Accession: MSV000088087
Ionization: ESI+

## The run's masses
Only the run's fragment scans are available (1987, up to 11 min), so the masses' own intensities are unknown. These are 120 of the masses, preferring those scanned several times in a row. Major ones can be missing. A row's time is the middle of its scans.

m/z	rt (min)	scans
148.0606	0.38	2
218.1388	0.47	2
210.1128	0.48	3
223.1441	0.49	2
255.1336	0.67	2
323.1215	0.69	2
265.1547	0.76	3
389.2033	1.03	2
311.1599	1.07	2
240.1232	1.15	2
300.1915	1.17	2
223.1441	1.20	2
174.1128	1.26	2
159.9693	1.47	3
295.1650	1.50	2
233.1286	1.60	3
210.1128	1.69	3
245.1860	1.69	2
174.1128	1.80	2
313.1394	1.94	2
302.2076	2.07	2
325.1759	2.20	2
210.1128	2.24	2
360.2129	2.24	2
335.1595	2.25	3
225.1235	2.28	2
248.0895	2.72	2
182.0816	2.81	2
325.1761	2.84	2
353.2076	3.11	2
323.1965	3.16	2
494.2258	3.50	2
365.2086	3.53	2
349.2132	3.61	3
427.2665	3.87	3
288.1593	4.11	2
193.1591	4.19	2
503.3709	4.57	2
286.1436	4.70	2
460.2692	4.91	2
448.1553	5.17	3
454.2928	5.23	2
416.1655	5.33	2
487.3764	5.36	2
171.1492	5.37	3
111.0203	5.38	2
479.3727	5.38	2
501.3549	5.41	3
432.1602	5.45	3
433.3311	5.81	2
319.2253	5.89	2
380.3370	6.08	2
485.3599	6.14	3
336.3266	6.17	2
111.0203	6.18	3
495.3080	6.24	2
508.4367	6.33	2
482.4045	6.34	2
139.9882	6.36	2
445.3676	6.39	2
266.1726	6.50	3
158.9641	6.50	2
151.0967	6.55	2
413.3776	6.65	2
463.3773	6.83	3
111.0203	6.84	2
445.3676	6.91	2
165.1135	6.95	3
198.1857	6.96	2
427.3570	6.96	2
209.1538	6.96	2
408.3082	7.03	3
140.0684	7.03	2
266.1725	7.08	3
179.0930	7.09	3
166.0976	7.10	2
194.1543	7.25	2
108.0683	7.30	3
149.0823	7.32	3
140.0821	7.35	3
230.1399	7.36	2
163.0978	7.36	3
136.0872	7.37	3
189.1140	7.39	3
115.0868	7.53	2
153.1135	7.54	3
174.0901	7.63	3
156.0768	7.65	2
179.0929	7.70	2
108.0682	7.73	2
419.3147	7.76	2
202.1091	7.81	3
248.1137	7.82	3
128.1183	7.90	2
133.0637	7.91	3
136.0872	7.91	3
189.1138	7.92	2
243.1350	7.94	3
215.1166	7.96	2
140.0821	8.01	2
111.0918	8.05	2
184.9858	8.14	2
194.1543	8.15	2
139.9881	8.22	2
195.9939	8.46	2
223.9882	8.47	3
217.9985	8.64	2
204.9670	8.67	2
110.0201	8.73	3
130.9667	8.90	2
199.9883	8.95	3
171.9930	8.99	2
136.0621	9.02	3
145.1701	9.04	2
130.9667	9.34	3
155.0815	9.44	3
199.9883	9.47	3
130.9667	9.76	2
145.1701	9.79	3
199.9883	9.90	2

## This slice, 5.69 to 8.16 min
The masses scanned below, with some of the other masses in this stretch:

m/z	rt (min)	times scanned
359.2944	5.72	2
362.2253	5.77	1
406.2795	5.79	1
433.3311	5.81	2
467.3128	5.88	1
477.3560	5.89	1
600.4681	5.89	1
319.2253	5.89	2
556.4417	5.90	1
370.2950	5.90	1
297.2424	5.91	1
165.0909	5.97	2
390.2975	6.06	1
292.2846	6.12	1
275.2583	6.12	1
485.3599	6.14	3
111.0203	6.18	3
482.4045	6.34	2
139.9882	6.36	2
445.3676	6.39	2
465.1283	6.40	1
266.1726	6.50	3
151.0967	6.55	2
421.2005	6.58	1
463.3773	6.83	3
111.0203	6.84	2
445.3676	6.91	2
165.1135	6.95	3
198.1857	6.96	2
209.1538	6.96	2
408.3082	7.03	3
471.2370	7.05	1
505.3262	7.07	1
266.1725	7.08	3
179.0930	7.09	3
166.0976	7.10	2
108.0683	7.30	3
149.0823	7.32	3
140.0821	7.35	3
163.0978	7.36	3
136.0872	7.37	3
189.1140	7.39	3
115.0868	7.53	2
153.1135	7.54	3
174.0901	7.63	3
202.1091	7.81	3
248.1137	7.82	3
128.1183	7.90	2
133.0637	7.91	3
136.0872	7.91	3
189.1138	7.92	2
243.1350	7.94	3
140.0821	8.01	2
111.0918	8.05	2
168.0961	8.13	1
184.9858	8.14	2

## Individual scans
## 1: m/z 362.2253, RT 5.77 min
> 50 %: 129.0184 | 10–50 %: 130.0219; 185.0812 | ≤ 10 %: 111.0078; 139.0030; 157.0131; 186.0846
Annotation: By mass alone: 157.0131 C6H5O5+, 129.0184 C5H5O4+.

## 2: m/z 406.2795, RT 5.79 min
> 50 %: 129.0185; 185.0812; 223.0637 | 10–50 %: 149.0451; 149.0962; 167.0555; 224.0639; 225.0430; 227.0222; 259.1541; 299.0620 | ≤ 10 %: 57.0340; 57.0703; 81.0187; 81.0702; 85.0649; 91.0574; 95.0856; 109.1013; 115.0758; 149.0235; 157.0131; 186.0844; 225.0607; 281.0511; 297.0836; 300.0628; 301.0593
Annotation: By mass alone: 149.0962 C10H13O+, 149.0451 C5H9O5+, 129.0185 C5H5O4+, 115.0758 C6H11O2+, 109.1013 C8H13+, 95.0856 C7H11+, 81.0702 C6H9+, 57.0703 C4H9+.

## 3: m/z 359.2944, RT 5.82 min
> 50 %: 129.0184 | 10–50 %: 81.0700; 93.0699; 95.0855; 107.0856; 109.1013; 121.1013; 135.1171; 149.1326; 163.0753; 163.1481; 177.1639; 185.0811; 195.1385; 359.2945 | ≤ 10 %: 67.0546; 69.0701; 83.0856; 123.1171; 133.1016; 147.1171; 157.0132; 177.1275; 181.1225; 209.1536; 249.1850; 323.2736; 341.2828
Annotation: The ion is C24H39O2+. Estimated probability 0.99. Likely class: Steroids and steroid derivatives.
Peak assignments:
67.0546: C5H7+
69.0701: C5H9+
81.0700: C6H9+
83.0856: C6H11+
93.0699: C7H9+
95.0855: C7H11+
107.0856: C8H11+
109.1013: C8H13+
121.1013: C9H13+
123.1171: C9H15+
133.1016: C10H13+
135.1171: C10H15+
147.1171: C11H15+
149.1326: C11H17+
163.0753: C10H11O2+ loss of C14H28
163.1481: C12H19+ loss of C12H20O2
177.1275: C12H17O+ loss of C12H22O
177.1639: C13H21+ loss of C11H18O2
181.1225: C11H17O2+ loss of C13H22
195.1385: C12H19O2+ loss of C12H20
209.1536: C13H21O2+ loss of C11H18
249.1850: C16H25O2+ loss of C8H14
323.2736: C24H35+ loss of 2 H2O
359.2945: C24H39O2+ (precursor)
Possible structures (probability):
Lithocholic acid, CC(CCC(=O)O)C1CCC2C3CCC4CC(O)CCC4(C)C3CCC12C as [M+H-H2O]+ 8%
CC(CCC(=O)O)C1CCC2C3CCC4C=CCCC4(C)C3CCC12C as [M+H]+ 5%
CC(CCC(=O)O)C1CCC2C3CCC4(O)CCCCC4(C)C3CCC12C as [M+H-H2O]+ 5%
CC(CCC(=O)O)C1CCC2C3CCC4CCCC(O)C4(C)C3CCC12C as [M+H-H2O]+ 4%
not listed 78%

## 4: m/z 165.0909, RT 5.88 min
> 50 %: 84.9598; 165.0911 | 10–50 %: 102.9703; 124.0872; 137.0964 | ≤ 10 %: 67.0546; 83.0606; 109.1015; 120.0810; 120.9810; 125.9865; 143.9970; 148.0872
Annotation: The ion is C10H13O2+. May be an in-source fragment. Much of the strong signal is not assigned to this ion.

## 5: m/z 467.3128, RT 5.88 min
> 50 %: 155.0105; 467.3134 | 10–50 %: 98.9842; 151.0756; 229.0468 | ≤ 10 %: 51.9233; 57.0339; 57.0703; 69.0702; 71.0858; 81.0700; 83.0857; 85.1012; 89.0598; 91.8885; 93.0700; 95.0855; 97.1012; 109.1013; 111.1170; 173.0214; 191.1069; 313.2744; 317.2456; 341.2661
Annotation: A weak lead: LPA 20:0, C23H47O7P, [M+H]+. Estimated probability 0.56.
Peak assignments:
57.0339: C3H5O+
57.0703: C4H9+
69.0702: C5H9+
71.0858: C5H11+
81.0700: C6H9+
83.0857: C6H11+
85.1012: C6H13+
89.0598: C4H9O2+
95.0855: C7H11+
97.1012: C7H13+
98.9842: H4O4P+
151.0756: C9H11O2+
155.0105: C3H8O5P+
173.0214: C3H10O6P+
191.1069: C12H15O2+
229.0468: C6H14O7P+
313.2744: C19H37O3+ loss of C4H11O4P
467.3134: C23H48O7P+ (precursor)

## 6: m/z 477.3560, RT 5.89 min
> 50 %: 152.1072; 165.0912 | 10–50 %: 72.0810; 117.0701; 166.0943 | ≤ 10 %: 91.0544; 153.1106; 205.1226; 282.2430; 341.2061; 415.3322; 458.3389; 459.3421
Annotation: Ion formula probably C29H49O5+. A better scan would help confirm this. Much of the strong signal is not assigned to this ion.

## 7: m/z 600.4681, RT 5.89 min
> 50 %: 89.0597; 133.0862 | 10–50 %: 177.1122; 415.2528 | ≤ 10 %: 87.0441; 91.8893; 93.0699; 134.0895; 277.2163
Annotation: Likely Polidocanol, CCCCCCCCCCCCOCCOCCOCCOCCOCCOCCOCCOCCOCCO or a close isomer (C30H62O10, [M+NH4]+). Estimated probability 0.85. Likely class: Organooxygen compounds.
Peak assignments:
87.0441: C4H7O2+
89.0597: C4H9O2+
133.0862: C6H13O3+
177.1122: C8H17O4+
277.2163: C18H29O2+

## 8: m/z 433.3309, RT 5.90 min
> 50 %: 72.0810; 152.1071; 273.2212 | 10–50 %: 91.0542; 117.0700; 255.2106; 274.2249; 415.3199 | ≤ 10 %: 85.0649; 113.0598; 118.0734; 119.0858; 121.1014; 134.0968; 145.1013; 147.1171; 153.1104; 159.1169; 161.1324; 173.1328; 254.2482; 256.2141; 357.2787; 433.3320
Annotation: Ion C27H45O4+, likely [M+H]+ of C27H44O4; structure open. Estimated probability 0.74.
Peak assignments:
85.0649: C5H9O+
91.0542: C7H7+
117.0700: C9H9+
147.1171: C11H15+
159.1169: C12H15+
161.1324: C12H17+
255.2106: C19H27+ loss of C8H18O4
273.2212: C19H29O+ loss of C8H16O3
357.2787: C24H37O2+ loss of C3H8O2
415.3199: C27H43O3+ loss of H2O
433.3320: C27H45O4+ (precursor)

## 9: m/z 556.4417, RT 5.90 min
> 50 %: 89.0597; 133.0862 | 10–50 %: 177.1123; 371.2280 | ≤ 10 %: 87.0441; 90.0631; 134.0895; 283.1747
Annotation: Likely Octaethylene glycol monododecyl ether, CCCCCCCCCCCCOCCOCCOCCOCCOCCOCCOCCOCCO or a close isomer (C28H58O9, [M+NH4]+). Estimated probability 0.73. Likely class: Organooxygen compounds.
Peak assignments:
87.0441: C4H7O2+
89.0597: C4H9O2+
133.0862: C6H13O3+
177.1123: C8H17O4+
371.2280: C16H35O9+ loss of C12H27N

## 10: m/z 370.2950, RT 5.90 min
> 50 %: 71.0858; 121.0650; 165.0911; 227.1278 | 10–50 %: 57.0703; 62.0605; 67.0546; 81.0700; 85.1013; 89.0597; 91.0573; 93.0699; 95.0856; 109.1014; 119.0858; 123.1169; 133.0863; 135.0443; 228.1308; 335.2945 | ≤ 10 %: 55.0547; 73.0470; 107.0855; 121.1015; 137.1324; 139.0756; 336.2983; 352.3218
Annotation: The ion is C21H40NO4+. A better scan would help confirm this. Estimated probability 0.98.
Peak assignments:
55.0547: C4H7+
57.0703: C4H9+
67.0546: C5H7+
71.0858: C5H11+
81.0700: C6H9+
85.1013: C6H13+
93.0699: C7H9+
95.0856: C7H11+
107.0855: C8H11+
109.1014: C8H13+
119.0858: C9H11+
121.0650: C8H9O+
121.1015: C9H13+
123.1169: C9H15+
135.0443: C8H7O2+
137.1324: C10H17+
139.0756: C8H11O2+
165.0911: C10H13O2+
227.1278: C12H19O4+ loss of C9H21N

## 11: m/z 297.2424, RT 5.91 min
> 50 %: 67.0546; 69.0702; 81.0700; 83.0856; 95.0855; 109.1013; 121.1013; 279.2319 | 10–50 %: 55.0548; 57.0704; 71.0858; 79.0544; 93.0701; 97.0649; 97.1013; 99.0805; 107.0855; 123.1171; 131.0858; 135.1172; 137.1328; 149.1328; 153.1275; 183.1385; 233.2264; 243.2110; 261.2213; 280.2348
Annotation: Probably FA 18:2;O, C18H32O3, as [M+H]+. Estimated probability 0.78.
Peak assignments:
55.0548: C4H7+
57.0704: C4H9+
67.0546: C5H7+
69.0702: C5H9+
71.0858: C5H11+
79.0544: C6H7+
81.0700: C6H9+
83.0856: C6H11+
93.0701: C7H9+
95.0855: C7H11+
97.0649: C6H9O+
97.1013: C7H13+
99.0805: C6H11O+ loss of C12H22O2
107.0855: C8H11+ loss of C10H22O3
109.1013: C8H13+ loss of C10H20O3
121.1013: C9H13+ loss of C9H20O3
123.1171: C9H15+ loss of C9H18O3
131.0858: C10H11+
135.1172: C10H15+ loss of C8H18O3
137.1328: C10H17+ loss of C8H16O3
149.1328: C11H17+ loss of C7H16O3
153.1275: C10H17O+ loss of C8H16O2
183.1385: C11H19O2+ loss of C7H14O
233.2264: C17H29+ loss of CH2O2 + H2O
243.2110: C18H27+ loss of 3 H2O
261.2213: C18H29O+ loss of 2 H2O
279.2319: C18H31O2+ loss of H2O

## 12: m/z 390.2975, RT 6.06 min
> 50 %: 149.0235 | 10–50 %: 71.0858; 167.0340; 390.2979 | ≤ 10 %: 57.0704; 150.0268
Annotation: The ion is C22H41NNaO3+. This ion alone may not settle the call.

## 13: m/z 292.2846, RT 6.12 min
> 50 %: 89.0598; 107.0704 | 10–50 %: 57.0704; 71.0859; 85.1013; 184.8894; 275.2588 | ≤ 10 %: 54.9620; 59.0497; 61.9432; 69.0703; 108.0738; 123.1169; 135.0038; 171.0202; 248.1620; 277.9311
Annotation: Likely 2-(2-dodecoxyethoxy)ethanol, CCCCCCCCCCCCOCCOCCO or a close isomer (C16H34O3, [M+NH4]+). Estimated probability 0.74. Likely class: Organooxygen compounds.
Peak assignments:
57.0704: C4H9+
59.0497: C3H7O+
69.0703: C5H9+
71.0859: C5H11+
85.1013: C6H13+
107.0704: C4H11O3+ loss of C12H27N
123.1169: C9H15+
275.2588: C16H35O3+ loss of NH3

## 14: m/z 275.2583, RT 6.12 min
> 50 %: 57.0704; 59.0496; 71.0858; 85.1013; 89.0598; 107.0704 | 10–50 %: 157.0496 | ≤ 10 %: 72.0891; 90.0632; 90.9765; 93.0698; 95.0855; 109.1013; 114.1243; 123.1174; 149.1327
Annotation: Comes out with scan 13, and the two masses fit one molecule, C16H34O3, as [M+NH4]+ there and [M+H]+ here. [M+H]+ of C16H34O3; a weak lead is 2-(2-dodecoxyethoxy)ethanol, CCCCCCCCCCCCOCCOCCO or something close to it. Estimated probability 0.61. Likely class: Organooxygen compounds.
Peak assignments:
57.0704: C4H9+
59.0496: C3H7O+
71.0858: C5H11+
85.1013: C6H13+ loss of C10H22O3
93.0698: C7H9+
95.0855: C7H11+
107.0704: C4H11O3+ loss of C12H24
109.1013: C8H13+
123.1174: C9H15+
149.1327: C11H17+

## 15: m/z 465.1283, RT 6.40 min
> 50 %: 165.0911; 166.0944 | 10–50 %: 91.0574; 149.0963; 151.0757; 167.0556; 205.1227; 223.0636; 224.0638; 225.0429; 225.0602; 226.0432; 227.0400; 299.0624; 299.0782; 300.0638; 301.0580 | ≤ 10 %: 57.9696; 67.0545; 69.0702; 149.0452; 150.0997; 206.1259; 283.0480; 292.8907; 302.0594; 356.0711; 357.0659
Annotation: By mass alone: 151.0757 C9H11O2+, 149.0963 C10H13O+, 69.0702 C5H9+, 67.0545 C5H7+.

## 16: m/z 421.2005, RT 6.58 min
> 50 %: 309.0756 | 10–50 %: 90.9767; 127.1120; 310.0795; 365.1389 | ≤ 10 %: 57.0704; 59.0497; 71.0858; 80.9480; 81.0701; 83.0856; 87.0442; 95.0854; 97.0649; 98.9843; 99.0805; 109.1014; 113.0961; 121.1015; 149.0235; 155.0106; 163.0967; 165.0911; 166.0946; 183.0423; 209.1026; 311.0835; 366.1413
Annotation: Ion formula probably C26H29O5+. Estimated probability 0.59.
Peak assignments:
57.0704: C4H9+
71.0858: C5H11+
81.0701: C6H9+
87.0442: C4H7O2+
95.0854: C7H11+
97.0649: C6H9O+
109.1014: C8H13+
113.0961: C7H13O+
121.1015: C9H13+
127.1120: C8H15O+
149.0235: C8H5O3+
165.0911: C10H13O2+
309.0756: C18H13O5+ loss of C8H16
365.1389: C22H21O5+ loss of C4H8

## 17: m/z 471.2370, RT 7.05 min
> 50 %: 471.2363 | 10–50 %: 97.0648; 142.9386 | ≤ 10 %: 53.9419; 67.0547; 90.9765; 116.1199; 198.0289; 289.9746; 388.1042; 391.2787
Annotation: By mass alone: 97.0648 C6H9O+, 67.0547 C5H7+.

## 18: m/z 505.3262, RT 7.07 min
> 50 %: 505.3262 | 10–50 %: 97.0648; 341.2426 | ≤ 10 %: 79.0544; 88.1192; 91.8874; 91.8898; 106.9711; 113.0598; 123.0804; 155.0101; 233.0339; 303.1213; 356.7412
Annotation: By mass alone: 123.0804 C8H11O+, 113.0598 C6H9O2+, 97.0648 C6H9O+, 79.0544 C6H7+.

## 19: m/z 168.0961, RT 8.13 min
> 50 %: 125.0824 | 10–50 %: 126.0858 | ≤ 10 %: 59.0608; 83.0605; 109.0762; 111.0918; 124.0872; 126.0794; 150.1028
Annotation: Ion C7H11N4O+, likely [M+H]+ of C7H10N4O; structure open. Estimated probability 0.89. Likely class: Organonitrogen compounds. The selected precursor is its M+1 isotope peak.

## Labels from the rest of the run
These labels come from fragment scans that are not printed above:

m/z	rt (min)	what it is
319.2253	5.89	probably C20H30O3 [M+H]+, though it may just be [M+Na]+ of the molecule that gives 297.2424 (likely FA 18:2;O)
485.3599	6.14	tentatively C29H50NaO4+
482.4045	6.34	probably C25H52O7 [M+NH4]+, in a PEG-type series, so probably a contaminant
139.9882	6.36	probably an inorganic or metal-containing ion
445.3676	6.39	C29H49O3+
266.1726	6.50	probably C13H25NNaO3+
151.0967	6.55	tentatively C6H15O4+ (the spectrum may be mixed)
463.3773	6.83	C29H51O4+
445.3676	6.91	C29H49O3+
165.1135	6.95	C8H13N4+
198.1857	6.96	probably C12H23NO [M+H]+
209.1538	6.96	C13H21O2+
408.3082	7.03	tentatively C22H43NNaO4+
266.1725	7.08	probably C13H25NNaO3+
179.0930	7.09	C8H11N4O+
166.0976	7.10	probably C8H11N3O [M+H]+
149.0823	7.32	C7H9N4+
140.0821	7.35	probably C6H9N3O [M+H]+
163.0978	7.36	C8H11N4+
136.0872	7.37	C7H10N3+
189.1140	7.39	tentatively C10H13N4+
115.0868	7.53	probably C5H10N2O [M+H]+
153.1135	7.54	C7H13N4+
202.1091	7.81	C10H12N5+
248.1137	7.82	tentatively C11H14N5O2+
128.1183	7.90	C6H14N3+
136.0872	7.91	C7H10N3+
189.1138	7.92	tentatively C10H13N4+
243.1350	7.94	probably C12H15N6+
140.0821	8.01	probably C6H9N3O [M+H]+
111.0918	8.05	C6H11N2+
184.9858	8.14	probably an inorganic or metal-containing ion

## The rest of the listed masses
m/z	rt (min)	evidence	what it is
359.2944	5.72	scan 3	C24H39O2+
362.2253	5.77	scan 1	unlabelled
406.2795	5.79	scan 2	unlabelled
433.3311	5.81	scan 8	probably C27H44O4 [M+H]+
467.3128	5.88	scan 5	tentatively LPA 20:0, C23H47O7P [M+H]+
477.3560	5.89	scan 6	tentatively C29H49O5+ (the spectrum may be mixed)
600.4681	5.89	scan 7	likely Polidocanol or an isomer, C30H62O10 [M+NH4]+, usually a lab contaminant
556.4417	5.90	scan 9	likely Octaethylene glycol monododecyl ether or an isomer, C28H58O9 [M+NH4]+, usually a lab contaminant
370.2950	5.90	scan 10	probably C21H40NO4+
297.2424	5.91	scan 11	likely FA 18:2;O, C18H32O3 [M+H]+
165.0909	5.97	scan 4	probably C10H13O2+ (the spectrum may be mixed)
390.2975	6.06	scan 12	probably C22H41NNaO3+
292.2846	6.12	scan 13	likely 2-(2-dodecoxyethoxy)ethanol or an isomer, C16H34O3 [M+NH4]+, usually a lab contaminant
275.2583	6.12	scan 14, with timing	probably [M+H]+ of the molecule that gives 292.2846 (likely 2-(2-dodecoxyethoxy)ethanol or an isomer), usually a lab contaminant
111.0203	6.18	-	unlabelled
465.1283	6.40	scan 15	unlabelled
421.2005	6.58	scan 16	tentatively C26H29O5+
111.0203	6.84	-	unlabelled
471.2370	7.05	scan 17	unlabelled
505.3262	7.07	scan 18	unlabelled
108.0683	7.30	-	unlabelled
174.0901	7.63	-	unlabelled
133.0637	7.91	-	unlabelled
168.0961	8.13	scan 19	perhaps an isotope peak of C7H11N4O+

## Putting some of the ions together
- At 6.12 min, 2 masses probably come from one molecule, likely 2-(2-dodecoxyethoxy)ethanol or an isomer (C16H34O3), usually a lab contaminant: 292.2846 [M+NH4]+ and 275.2583 [M+H]+.